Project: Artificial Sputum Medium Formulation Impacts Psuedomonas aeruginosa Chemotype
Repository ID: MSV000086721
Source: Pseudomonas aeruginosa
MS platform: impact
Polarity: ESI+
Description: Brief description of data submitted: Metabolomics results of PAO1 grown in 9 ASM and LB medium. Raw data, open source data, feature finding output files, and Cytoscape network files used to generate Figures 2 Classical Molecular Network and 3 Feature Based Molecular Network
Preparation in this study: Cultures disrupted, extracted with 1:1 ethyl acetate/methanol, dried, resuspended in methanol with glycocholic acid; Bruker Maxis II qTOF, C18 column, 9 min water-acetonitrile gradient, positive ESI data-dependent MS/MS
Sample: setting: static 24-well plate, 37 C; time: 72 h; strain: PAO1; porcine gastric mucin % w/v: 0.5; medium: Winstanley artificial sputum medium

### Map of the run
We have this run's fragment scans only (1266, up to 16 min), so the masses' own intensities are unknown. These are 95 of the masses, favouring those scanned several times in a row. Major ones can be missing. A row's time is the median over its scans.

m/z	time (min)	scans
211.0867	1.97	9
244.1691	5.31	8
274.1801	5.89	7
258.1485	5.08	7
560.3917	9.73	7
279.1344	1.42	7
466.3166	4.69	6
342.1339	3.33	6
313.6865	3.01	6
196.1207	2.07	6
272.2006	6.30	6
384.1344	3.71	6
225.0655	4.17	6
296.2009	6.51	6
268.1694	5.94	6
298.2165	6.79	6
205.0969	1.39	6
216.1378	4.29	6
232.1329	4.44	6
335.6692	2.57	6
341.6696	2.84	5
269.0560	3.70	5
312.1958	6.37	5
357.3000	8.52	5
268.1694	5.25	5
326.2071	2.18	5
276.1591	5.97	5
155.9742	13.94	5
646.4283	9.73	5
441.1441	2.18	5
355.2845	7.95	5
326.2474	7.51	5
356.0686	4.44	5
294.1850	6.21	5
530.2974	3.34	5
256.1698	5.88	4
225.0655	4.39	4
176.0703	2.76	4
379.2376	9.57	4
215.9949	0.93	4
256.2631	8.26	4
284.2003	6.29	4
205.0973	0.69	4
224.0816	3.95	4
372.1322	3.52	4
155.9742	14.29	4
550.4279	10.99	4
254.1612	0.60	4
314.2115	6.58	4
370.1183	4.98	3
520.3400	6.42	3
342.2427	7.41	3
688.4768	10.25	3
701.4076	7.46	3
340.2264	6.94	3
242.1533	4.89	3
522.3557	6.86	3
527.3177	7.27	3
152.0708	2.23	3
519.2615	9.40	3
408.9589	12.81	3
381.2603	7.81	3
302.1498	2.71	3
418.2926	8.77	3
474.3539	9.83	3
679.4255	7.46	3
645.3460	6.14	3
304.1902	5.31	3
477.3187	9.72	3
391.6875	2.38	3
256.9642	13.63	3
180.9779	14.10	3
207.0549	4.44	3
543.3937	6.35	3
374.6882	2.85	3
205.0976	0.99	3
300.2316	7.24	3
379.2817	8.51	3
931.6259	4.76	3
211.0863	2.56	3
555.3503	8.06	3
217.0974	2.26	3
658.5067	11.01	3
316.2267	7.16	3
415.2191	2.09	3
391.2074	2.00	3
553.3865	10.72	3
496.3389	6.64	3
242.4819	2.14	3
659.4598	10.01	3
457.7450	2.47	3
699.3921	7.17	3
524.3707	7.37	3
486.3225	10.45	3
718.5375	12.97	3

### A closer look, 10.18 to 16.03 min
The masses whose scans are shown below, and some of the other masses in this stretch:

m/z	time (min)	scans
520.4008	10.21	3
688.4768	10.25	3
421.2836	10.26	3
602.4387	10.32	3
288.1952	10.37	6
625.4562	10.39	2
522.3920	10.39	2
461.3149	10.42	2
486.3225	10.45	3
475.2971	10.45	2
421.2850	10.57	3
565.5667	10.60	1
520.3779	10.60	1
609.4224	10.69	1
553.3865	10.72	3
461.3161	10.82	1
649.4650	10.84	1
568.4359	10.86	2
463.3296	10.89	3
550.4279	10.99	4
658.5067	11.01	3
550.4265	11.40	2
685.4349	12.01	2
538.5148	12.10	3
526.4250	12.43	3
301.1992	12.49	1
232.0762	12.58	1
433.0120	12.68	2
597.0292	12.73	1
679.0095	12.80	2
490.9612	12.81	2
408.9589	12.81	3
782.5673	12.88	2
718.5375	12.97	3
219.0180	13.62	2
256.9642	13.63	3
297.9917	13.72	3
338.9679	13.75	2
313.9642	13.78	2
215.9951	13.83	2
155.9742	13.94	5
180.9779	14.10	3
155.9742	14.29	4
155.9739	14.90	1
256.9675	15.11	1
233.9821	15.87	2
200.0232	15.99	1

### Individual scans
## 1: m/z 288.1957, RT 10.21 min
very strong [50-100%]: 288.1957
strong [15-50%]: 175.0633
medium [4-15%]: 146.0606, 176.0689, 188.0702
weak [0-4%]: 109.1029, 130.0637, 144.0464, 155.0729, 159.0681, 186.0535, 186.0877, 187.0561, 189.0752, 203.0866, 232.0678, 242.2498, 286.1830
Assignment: The ion is C18H26NO2+. A better scan would help confirm this.
Annotated peaks: 288.1957 C18H26NO2+ (precursor); 188.0702 C11H10NO2+ (C7H16 lost); 175.0633 C10H9NO2+•; 146.0606 C9H8NO+ (C9H18O lost)

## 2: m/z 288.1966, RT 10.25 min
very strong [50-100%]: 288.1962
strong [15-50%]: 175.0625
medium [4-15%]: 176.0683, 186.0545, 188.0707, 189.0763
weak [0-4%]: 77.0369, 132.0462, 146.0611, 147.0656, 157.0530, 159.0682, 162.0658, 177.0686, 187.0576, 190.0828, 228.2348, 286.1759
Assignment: The ion is C18H26NO2+. A better scan would help confirm this.
Annotated peaks: 288.1962 C18H26NO2+ (precursor); 188.0707 C11H10NO2+ (C7H16 lost); 175.0625 C10H9NO2+•; 159.0682 C10H9NO+•

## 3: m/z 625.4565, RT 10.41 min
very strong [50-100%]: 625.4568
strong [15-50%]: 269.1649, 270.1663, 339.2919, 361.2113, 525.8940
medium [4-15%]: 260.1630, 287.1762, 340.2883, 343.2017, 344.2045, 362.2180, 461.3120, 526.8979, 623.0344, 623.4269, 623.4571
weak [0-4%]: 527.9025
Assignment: No confident formula. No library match.

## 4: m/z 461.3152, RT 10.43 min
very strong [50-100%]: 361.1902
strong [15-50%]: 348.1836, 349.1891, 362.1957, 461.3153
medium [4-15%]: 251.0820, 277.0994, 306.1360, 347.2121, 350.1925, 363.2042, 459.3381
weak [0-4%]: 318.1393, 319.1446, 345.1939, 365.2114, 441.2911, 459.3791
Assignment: C30H41N2O2+; most likely C30H40N2O2 as [M+H]+. No structure assigned.
Annotated peaks: 461.3153 C30H41N2O2+ (precursor); 363.2042 C23H27N2O2+ (C7H14 lost); 361.1902 C23H25N2O2+ (C7H16 lost); 349.1891 C22H25N2O2+ (C8H16 lost); 348.1836 C22H24N2O2+•; 347.2121 C23H27N2O+ (C7H14O lost); 251.0820 C15H11N2O2+

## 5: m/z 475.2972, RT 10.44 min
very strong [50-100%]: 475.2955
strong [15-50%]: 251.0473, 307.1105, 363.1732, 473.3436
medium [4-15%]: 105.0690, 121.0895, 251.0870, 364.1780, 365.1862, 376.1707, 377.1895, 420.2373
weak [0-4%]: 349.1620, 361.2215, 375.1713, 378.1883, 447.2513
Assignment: C28H44O4P+; most likely C28H43O4P as [M+H]+. No structure assigned.
Annotated peaks: 475.2955 C28H44O4P+ (precursor); 377.1895 C21H30O4P+ (C7H14 lost); 375.1713 C21H28O4P+ (C7H16 lost); 365.1862 C20H30O4P+ (C8H14 lost); 363.1732 C20H28O4P+ (C8H16 lost); 307.1105 C16H20O4P+ (C12H24 lost); 105.0690 C8H9+
Chance of each structure for C28H43O4P [M+H]+: CC(C)(C)CC(C)(C)c1ccc(OP(=O)(O)Oc2ccc(C(C)(C)CC(C)(C)C)cc2)cc1, p=39%; bis(2,4-ditert-butylphenyl) hydrogen phosphate, CC(C)(C)c1ccc(OP(=O)(O)Oc2ccc(C(C)(C)C)cc2C(C)(C)C)c(C(C)(C)C)c1, p=6%; bis(4-octylphenyl) hydrogen phosphate, CCCCCCCCc1ccc(OP(=O)(O)Oc2ccc(CCCCCCCC)cc2)cc1, p=5%; CC(C)C(c1ccc(OP(=O)(O)Oc2ccc(C(C(C)C)C(C)(C)C)cc2)cc1)C(C)(C)C, p=4%; something else, p=46%

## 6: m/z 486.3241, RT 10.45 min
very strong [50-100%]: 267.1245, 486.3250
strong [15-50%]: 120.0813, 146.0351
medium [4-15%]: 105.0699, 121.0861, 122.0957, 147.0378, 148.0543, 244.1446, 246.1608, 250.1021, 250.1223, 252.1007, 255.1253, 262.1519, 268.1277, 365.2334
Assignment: Small ions: 122.0957 C8H12N+, 121.0861 C5H13O3+, 120.0813 C8H10N+, 105.0699 C8H9+. Possible markers: 120.0813 (phenylalanine immonium). No confident formula. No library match.

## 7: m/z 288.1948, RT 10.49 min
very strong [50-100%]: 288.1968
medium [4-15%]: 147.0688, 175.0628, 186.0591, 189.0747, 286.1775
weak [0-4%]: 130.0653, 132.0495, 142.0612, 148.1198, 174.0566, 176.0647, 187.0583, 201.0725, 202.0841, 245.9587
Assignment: The ion is C18H26NO2+. A better scan would help confirm this.

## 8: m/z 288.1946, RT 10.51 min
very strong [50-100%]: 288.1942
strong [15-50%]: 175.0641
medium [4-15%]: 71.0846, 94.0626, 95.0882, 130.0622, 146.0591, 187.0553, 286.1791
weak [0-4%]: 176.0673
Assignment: Tentative composition C18H26NO2+.

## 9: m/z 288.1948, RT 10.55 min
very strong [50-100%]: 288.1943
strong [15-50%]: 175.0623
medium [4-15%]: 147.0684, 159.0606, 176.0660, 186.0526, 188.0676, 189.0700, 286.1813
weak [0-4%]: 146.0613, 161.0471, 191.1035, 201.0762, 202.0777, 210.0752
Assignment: The ion is C18H26NO2+. A better scan would help confirm this.

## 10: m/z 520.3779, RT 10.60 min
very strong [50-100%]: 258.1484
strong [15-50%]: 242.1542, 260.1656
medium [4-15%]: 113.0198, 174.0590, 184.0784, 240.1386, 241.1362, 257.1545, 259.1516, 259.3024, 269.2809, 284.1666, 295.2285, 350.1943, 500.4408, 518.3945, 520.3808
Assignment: Tentative composition C32H51NNaO3+. This ion alone may not settle the call.
Annotated peaks: 520.3808 C32H51NNaO3+ (precursor); 260.1656 C16H22NO2+; 258.1484 C16H20NO2+; 257.1545 C17H21O2+; 242.1542 C16H20NO+; 240.1386 C16H18NO+; 113.0198 C3H6NaO3+

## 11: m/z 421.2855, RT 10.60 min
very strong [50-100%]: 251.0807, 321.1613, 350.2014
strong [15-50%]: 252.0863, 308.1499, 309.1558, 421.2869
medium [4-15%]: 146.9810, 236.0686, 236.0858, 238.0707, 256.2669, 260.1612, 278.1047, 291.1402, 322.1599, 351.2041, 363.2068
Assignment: Formula candidates: C27H37N2O2+ 0.16. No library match.

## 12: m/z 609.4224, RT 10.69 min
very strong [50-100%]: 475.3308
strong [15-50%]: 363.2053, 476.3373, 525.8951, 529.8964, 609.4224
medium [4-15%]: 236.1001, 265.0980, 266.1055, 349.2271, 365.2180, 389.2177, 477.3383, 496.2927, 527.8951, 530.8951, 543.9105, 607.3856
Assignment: C37H57N2O5+; most likely C37H56N2O5 as [M+H]+. No structure assigned.
Annotated peaks: 609.4224 C37H57N2O5+ (precursor); 476.3373 C28H46NO5+ (C9H11N lost); 475.3308 C31H43N2O2+ (C6H14O3 lost); 363.2053 C23H27N2O2+; 349.2271 C23H29N2O+; 265.0980 C16H13N2O2+

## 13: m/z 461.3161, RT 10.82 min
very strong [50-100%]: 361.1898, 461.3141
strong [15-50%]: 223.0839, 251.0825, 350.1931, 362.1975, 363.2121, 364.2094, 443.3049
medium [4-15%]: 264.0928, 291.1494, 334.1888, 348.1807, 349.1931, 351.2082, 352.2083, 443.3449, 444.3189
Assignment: C30H41N2O2+; most likely C30H40N2O2 as [M+H]+. No structure assigned. A better scan would help confirm this.
Annotated peaks: 461.3141 C30H41N2O2+ (precursor); 443.3049 C30H39N2O+ (H2O lost); 362.1975 C23H26N2O2+•; 361.1898 C23H25N2O2+ (C7H16 lost); 348.1807 C22H24N2O2+•; 291.1494 C19H19N2O+ (C11H22O lost); 251.0825 C15H11N2O2+

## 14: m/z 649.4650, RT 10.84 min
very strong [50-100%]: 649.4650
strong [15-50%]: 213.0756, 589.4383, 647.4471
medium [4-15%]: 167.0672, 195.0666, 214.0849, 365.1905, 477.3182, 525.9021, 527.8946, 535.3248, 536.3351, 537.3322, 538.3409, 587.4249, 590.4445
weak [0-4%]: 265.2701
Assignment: No confident formula. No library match.

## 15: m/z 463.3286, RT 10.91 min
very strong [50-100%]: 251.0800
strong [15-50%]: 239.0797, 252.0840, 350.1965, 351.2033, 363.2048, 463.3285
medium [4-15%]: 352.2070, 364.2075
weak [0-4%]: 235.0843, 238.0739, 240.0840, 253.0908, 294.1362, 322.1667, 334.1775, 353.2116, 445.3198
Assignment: [M+H]+ of C30H42N2O2; a weak lead is 1,4-bis(octylamino)anthracene-9,10-dione, CCCCCCCCNc1ccc(NCCCCCCCC)c2c1C(=O)c1ccccc1C2=O or something close to it. Class: Anthracenes.
Annotated peaks: 463.3285 C30H43N2O2+ (precursor); 363.2048 C23H27N2O2+ (C7H16 lost); 350.1965 C22H26N2O2+•; 251.0800 C15H11N2O2+; 239.0797 C14H11N2O2+
Chance of each structure for C30H42N2O2 [M+H]+: 1,4-bis(octylamino)anthracene-9,10-dione, CCCCCCCCNc1ccc(NCCCCCCCC)c2c1C(=O)c1ccccc1C2=O, p=26%; 1,4-bis(2-ethylhexylamino)anthracene-9,10-dione, CCCCC(CC)CNc1ccc(NCC(CC)CCCC)c2c1C(=O)c1ccccc1C2=O, p=26%; something else, p=48%

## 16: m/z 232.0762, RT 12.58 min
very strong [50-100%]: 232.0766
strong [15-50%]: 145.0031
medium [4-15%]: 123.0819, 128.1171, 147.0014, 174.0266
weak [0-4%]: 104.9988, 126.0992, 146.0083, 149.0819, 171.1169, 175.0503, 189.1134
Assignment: No confident formula. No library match.

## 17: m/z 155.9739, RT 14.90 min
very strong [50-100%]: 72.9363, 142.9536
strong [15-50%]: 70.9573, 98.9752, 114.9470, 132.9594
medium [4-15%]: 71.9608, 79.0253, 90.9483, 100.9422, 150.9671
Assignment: Reads as inorganic or metal-containing ion.

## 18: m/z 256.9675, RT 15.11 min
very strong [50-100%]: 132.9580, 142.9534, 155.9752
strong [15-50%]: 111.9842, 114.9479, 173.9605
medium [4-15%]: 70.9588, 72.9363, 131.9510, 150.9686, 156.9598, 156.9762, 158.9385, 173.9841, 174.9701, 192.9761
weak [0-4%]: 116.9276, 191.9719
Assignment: Reads as inorganic or metal-containing ion.

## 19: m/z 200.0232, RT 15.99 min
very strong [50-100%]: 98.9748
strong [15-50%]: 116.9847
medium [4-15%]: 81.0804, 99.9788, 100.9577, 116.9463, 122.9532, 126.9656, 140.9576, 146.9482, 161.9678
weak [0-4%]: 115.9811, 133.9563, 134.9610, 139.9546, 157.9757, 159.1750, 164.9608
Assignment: Reads as inorganic or metal-containing ion.

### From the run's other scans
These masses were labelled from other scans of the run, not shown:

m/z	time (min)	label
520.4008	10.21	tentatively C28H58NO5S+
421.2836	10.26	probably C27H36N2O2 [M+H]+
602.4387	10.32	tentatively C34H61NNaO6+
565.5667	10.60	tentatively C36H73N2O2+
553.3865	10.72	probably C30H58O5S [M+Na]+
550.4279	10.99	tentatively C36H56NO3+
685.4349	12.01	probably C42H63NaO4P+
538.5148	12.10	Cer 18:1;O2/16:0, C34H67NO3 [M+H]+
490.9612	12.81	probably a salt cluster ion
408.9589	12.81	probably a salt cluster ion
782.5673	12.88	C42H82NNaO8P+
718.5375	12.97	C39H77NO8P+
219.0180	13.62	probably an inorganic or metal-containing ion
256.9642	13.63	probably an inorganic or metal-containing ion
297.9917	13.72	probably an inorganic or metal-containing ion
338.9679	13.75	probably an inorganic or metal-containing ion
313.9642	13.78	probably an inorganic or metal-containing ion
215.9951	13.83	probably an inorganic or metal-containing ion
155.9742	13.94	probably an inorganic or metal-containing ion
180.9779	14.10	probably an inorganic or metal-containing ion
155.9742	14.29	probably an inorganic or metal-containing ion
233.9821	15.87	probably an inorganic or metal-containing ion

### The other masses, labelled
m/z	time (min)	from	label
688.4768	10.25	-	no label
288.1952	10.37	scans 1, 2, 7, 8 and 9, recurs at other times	probably C18H26NO2+ (perhaps background, or a peak's tail)
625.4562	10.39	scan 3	no label
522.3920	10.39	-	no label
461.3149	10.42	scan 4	probably C30H40N2O2 [M+H]+
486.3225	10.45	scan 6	no label
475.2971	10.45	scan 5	probably C28H43O4P [M+H]+
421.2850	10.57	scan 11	no label
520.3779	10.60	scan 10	tentatively C32H51NNaO3+
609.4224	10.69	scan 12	probably C37H56N2O5 [M+H]+
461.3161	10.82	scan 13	probably C30H40N2O2 [M+H]+
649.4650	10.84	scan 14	no label
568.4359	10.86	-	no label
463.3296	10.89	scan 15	tentatively 1,4-bis(octylamino)anthracene-9,10-dione or an isomer, C30H42N2O2 [M+H]+, usually a lab contaminant
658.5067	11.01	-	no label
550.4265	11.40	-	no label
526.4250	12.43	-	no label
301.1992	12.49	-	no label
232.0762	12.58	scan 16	no label
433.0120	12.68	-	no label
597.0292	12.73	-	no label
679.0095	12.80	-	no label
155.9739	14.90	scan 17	probably an inorganic or metal-containing ion
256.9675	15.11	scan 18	probably an inorganic or metal-containing ion
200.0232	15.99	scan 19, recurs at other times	probably an inorganic or metal-containing ion (perhaps background, or a peak's tail)